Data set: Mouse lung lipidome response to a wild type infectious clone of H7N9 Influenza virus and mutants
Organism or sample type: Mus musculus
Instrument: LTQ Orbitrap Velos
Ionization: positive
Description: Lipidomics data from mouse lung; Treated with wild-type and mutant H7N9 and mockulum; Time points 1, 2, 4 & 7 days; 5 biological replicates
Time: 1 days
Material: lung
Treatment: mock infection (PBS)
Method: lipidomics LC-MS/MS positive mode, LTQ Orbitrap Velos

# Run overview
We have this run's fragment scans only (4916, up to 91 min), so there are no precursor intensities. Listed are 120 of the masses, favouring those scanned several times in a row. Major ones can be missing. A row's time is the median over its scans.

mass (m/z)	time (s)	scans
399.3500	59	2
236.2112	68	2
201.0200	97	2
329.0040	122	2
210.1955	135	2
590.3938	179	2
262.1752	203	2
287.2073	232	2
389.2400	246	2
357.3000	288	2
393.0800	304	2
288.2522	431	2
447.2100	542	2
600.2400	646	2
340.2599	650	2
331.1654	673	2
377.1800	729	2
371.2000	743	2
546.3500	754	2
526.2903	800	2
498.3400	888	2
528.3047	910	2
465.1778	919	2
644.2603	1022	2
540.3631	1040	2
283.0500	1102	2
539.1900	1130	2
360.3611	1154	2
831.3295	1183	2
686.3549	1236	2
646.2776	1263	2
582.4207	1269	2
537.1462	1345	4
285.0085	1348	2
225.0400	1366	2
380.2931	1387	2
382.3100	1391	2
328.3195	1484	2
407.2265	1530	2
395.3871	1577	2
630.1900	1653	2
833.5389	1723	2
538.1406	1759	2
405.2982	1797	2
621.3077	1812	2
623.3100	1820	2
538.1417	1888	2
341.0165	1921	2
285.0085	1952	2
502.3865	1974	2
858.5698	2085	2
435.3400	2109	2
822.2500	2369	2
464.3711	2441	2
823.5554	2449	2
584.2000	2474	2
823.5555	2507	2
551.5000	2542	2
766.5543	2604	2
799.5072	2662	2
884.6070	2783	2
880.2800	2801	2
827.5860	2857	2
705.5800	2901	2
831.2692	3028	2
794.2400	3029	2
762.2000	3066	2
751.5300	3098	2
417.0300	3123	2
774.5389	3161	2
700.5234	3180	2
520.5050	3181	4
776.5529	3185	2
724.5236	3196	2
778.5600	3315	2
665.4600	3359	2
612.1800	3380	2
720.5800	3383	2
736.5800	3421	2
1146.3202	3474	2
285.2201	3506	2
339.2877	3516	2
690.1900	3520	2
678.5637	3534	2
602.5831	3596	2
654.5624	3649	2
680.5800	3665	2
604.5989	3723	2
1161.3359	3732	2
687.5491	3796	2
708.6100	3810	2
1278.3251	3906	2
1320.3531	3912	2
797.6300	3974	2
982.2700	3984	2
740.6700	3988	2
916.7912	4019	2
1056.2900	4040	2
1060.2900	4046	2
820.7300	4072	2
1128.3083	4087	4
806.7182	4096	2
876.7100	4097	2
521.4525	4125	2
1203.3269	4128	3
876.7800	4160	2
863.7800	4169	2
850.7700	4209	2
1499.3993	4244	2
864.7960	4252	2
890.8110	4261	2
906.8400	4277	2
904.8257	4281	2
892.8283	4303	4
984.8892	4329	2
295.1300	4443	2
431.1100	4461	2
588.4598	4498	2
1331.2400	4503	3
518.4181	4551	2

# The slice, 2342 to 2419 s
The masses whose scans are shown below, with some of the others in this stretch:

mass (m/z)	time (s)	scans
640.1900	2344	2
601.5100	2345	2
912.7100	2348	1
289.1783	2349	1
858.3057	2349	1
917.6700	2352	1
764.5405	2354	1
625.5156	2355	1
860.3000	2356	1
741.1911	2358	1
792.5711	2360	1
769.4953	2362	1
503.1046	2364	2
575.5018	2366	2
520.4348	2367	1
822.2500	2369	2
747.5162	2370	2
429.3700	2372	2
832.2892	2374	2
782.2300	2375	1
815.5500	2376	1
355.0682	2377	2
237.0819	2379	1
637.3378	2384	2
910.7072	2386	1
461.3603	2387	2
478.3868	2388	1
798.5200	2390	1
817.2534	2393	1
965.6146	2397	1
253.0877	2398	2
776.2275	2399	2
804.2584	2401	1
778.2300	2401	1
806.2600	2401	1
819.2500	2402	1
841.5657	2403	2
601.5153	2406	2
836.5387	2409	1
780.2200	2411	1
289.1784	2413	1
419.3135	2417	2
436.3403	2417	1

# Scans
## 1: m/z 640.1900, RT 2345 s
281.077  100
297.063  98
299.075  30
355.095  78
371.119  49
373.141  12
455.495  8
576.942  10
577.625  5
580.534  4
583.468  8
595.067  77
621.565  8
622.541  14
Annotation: Likely siloxane background ion. This scan alone may not settle the call. Estimated probability 0.93.

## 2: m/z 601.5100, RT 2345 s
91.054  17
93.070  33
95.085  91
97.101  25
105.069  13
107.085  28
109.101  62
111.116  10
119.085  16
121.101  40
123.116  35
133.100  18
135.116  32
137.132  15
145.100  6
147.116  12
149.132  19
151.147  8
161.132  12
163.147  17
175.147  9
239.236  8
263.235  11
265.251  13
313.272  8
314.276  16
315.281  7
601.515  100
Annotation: Small ions: 163.147 C12H19+, 161.132 C12H17+, 151.147 C11H19+, 149.132 C11H17+, 147.116 C11H15+, 145.100 C11H13+, 137.132 C10H17+, 135.116 C10H15+, 133.100 C10H13+, 123.116 C9H15+, 121.101 C9H13+, 119.085 C9H11+, 111.116 C8H15+, 109.101 C8H13+, 107.085 C8H11+, 105.069 C8H9+, 97.101 C7H13+, 95.085 C7H11+, 93.070 C7H9+, 91.054 C7H7+. Commonly read as 91.054 (benzyl or tropylium), though other structures fit. Tentative formulas, best first: C34H69N2O6+, score 0.47. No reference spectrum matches.

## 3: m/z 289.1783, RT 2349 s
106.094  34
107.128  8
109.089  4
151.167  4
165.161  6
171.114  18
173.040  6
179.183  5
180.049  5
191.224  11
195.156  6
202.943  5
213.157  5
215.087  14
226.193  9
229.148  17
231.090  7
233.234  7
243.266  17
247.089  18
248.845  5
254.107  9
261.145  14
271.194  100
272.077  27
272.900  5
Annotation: Best ion formula, uncertain: C18H25O3+. This scan alone may not settle the call. Much of the strong signal is not assigned to this ion.

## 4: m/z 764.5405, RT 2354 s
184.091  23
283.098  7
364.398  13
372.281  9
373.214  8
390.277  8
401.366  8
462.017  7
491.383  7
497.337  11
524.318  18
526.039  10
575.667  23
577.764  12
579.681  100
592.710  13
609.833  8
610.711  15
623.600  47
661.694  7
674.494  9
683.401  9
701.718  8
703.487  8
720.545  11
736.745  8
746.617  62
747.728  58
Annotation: Best ion formula, uncertain: C40H79NO10P+. This scan alone may not settle the call. Much of the strong signal is not assigned to this ion.

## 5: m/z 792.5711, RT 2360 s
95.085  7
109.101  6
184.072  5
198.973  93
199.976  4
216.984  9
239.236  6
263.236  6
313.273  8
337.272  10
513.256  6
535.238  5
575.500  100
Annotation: Best ion formula, uncertain: C42H83NO10P+. Estimated probability 0.62.
Assigned peaks:
  m/z 575.500 C37H67O4+
  m/z 337.272 C21H37O3+
  m/z 313.273 C19H37O3+
  m/z 263.236 C18H31O+
  m/z 239.236 C16H31O+
  m/z 184.072 C5H15NO4P+
  m/z 109.101 C8H13+
  m/z 95.085 C7H11+

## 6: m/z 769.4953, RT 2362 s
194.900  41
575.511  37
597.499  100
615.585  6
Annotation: Best ion formula, uncertain: C40H75NaO10P+.
Assigned peaks:
  m/z 597.499 C36H70O4P+

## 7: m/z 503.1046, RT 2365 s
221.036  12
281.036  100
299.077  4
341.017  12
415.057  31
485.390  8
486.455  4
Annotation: Likely siloxane background ion. This scan alone may not settle the call. Estimated probability 0.93.

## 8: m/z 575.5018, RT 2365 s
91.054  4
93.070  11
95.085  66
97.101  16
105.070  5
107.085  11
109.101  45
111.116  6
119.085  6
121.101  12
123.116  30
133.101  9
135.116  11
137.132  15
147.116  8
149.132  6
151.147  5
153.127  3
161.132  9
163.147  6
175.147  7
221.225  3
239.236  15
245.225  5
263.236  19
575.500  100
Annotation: Likely formula C37H68O5 ([M+H-H2O]+, ion C37H67O4+). Estimated probability 0.95. Class: Glycerolipids.
Assigned peaks:
  m/z 575.500 precursor
  m/z 263.236 C18H31O+
  m/z 245.225 C18H29+
  m/z 239.236 C16H31O+
  m/z 221.225 C16H29+
  m/z 175.147 C13H19+
  m/z 163.147 C12H19+
  m/z 161.132 C12H17+
  m/z 153.127 C10H17O+
  m/z 151.147 C11H19+
  m/z 149.132 C11H17+
  m/z 147.116 C11H15+
  m/z 137.132 C10H17+
  m/z 135.116 C10H15+
  m/z 133.101 C10H13+
  m/z 123.116 C9H15+
  m/z 121.101 C9H13+
  m/z 119.085 C9H11+
  m/z 111.116 C8H15+
  m/z 109.101 C8H13+
  m/z 107.085 C8H11+
  m/z 105.070 C8H9+
  m/z 97.101 C7H13+
  m/z 95.085 C7H11+
  m/z 93.070 C7H9+
  m/z 91.054 C7H7+

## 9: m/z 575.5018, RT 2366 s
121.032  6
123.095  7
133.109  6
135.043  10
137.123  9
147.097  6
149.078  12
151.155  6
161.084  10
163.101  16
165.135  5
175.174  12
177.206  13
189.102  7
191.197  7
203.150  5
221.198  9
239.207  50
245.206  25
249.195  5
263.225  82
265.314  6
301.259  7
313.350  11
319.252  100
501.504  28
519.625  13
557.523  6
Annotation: The ion is C37H67O4+. This scan alone may not settle the call. Much of the strong signal is not assigned to this ion.

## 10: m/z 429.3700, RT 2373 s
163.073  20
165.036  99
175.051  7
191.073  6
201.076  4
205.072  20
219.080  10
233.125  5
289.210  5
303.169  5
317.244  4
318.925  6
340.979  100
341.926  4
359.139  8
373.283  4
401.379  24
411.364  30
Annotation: The ion is C29H49O2+. This scan alone may not settle the call. Much of the strong signal is not assigned to this ion.

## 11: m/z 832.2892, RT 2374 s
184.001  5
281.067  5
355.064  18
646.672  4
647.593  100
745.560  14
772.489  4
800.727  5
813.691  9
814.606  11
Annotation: Likely siloxane background ion. This scan alone may not settle the call. Estimated probability 0.93.

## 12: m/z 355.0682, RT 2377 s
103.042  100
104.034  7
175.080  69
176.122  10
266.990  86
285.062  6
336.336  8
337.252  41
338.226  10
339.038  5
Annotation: Likely siloxane background ion. This scan alone may not settle the call. Estimated probability 0.93.

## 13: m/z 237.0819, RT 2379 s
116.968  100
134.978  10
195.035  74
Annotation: Likely inorganic or metal-containing ion. Estimated probability 0.93.

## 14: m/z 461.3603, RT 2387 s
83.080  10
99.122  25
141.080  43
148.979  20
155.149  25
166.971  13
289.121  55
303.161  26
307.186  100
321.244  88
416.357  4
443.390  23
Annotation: The ion is C29H49O4+. This scan alone may not settle the call. Much of the strong signal is not assigned to this ion.

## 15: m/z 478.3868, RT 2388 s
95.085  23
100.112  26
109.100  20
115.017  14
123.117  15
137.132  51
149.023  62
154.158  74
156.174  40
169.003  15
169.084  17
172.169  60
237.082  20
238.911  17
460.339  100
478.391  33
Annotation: Best ion formula, uncertain: C29H52NO4+. This scan alone may not settle the call. Estimated probability 0.80.
Assigned peaks:
  m/z 478.391 precursor
  m/z 172.169 C10H22NO+
  m/z 156.174 C10H22N+
  m/z 154.158 C10H20N+
  m/z 149.023 C8H5O3+
  m/z 137.132 C10H17+
  m/z 123.117 C9H15+
  m/z 109.100 C8H13+
  m/z 100.112 C6H14N+
  m/z 95.085 C7H11+

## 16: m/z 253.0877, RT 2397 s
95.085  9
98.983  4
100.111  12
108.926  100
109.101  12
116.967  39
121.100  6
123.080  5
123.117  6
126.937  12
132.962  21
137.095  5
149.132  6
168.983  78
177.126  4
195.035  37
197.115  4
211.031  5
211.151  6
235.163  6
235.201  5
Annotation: Small ions: 149.132 C11H17+, 137.095 C9H13O+, 123.117 C9H15+, 121.100 C9H13+, 109.101 C8H13+, 95.085 C7H11+. Formula: undetermined. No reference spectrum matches.

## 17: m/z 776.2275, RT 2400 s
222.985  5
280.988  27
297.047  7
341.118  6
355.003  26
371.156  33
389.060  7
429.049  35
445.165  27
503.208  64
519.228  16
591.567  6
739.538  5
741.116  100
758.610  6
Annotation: Likely siloxane background ion. This scan alone may not settle the call. Estimated probability 0.93.

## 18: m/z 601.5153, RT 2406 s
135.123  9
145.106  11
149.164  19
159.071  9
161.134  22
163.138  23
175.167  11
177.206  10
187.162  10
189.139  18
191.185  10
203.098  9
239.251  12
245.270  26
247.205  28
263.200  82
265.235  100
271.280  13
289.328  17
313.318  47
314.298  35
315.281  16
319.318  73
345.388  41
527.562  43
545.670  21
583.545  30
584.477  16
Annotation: Best ion formula, uncertain: C39H69O4+.

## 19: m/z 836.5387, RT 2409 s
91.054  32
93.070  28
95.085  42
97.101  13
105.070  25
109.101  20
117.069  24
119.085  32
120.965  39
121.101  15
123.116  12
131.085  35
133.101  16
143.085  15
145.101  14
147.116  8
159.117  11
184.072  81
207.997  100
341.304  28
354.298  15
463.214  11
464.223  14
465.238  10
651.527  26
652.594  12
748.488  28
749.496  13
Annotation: Lipid PS 40:6 (C46H78NO10P, [M+H]+); chains and positions are not fixed. Estimated probability 0.95.
Assigned peaks:
  m/z 748.488 C42H71NO8P+ (loss of C4H8O2)
  m/z 465.238 C25H38O6P+
  m/z 354.298 C21H40NO3+
  m/z 341.304 C21H41O3+
  m/z 184.072 C5H15NO4P+
  m/z 159.117 C12H15+
  m/z 147.116 C11H15+
  m/z 145.101 C11H13+
  m/z 143.085 C11H11+
  m/z 133.101 C10H13+
  m/z 131.085 C10H11+
  m/z 123.116 C9H15+
  m/z 121.101 C9H13+
  m/z 119.085 C9H11+
  m/z 117.069 C9H9+
  m/z 109.101 C8H13+
  m/z 105.070 C8H9+
  m/z 97.101 C7H13+
  m/z 95.085 C7H11+
  m/z 93.070 C7H9+
  m/z 91.054 C7H7+

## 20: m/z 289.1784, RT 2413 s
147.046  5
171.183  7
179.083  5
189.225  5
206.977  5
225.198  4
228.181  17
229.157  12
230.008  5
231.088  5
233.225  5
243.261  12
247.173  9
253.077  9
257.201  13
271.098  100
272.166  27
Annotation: Best ion formula, uncertain: C18H25O3+. This scan alone may not settle the call. Much of the strong signal is not assigned to this ion.

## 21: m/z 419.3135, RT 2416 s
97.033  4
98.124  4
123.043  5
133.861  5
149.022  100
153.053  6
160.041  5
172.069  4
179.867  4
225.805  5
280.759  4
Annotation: The ion is C26H43O4+. Estimated probability 0.92. Class: Benzene and substituted derivatives.
Assigned peaks:
  m/z 153.053 C8H9O3+
  m/z 149.022 C8H5O3+
Chance of each structure for C26H42O4 [M+H]+:
  Diisononyl phthalate, CC(C)CCCCCCOC(=O)c1ccccc1C(=O)OCCCCCCC(C)C 0.09
  Octyl decyl phthalate, CCCCCCCCCCOC(=O)c1ccccc1C(=O)OCCCCCCCC 0.06
  1-O-dodecyl 2-O-(4-methylpentyl) benzene-1,2-dicarboxylate, CCCCCCCCCCCCOC(=O)c1ccccc1C(=O)OCCCC(C)C 0.04
  Dinonyl phthalate, CCCCCCCCCOC(=O)c1ccccc1C(=O)OCCCCCCCCC 0.04
  2-O-butan-2-yl 1-O-tetradecyl benzene-1,2-dicarboxylate, CCCCCCCCCCCCCCOC(=O)c1ccccc1C(=O)OC(C)CC 0.04
  something else 0.73

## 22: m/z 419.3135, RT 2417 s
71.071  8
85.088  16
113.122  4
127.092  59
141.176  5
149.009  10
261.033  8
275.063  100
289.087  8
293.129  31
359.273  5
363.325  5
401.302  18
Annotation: The ion is C26H43O4+. This scan alone may not settle the call. Much of the strong signal is not assigned to this ion.

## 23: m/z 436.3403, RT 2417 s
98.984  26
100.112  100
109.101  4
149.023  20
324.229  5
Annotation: Tentative formulas, best first: C26H46NO4+, score 0.66. The first would be C26H45NO4 as [M+H]+. If C26H46NO4+: peaks explained: 149.023 C8H5O3+, 109.101 C8H13+, 100.112 C6H14N+. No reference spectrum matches.

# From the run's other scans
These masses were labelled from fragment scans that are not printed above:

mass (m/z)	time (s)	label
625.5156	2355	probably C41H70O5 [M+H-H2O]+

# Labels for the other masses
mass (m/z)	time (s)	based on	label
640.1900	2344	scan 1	probably a siloxane background ion
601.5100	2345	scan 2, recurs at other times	no label (perhaps background, or a peak's tail)
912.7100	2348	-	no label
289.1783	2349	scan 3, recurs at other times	tentatively C18H25O3+ (the spectrum may be mixed) (perhaps background, or a peak's tail)
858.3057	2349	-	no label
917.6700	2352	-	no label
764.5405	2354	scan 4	tentatively C40H79NO10P+ (the spectrum may be mixed)
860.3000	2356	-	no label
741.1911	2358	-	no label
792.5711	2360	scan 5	tentatively C42H83NO10P+
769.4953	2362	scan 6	tentatively C40H75NaO10P+
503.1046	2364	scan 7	probably a siloxane background ion
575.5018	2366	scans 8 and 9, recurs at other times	probably C37H68O5 [M+H-H2O]+ (perhaps background, or a peak's tail)
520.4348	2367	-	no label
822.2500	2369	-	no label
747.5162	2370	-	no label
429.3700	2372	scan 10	probably C29H49O2+ (the spectrum may be mixed)
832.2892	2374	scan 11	probably a siloxane background ion
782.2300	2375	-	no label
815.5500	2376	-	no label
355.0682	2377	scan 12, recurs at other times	probably a siloxane background ion (perhaps background, or a peak's tail)
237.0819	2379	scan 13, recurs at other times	probably an inorganic or metal-containing ion (perhaps background, or a peak's tail)
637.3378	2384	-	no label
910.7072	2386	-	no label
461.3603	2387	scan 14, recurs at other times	probably C29H49O4+ (the spectrum may be mixed) (perhaps background, or a peak's tail)
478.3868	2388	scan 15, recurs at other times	tentatively C29H52NO4+ (perhaps background, or a peak's tail)
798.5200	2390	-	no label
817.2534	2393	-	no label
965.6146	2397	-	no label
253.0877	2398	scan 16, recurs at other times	no label (perhaps background, or a peak's tail)
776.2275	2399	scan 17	probably a siloxane background ion
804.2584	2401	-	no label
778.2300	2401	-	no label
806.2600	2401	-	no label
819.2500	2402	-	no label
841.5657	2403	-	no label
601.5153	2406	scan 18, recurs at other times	tentatively C39H69O4+ (perhaps background, or a peak's tail)
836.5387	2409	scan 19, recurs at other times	PS 40:6, C46H78NO10P [M+H]+ (perhaps background, or a peak's tail)
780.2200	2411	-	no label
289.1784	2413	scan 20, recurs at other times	tentatively C18H25O3+ (the spectrum may be mixed) (perhaps background, or a peak's tail)
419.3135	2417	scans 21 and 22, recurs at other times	C26H43O4+ (perhaps background, or a peak's tail)
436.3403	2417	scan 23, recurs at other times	no label (perhaps background, or a peak's tail)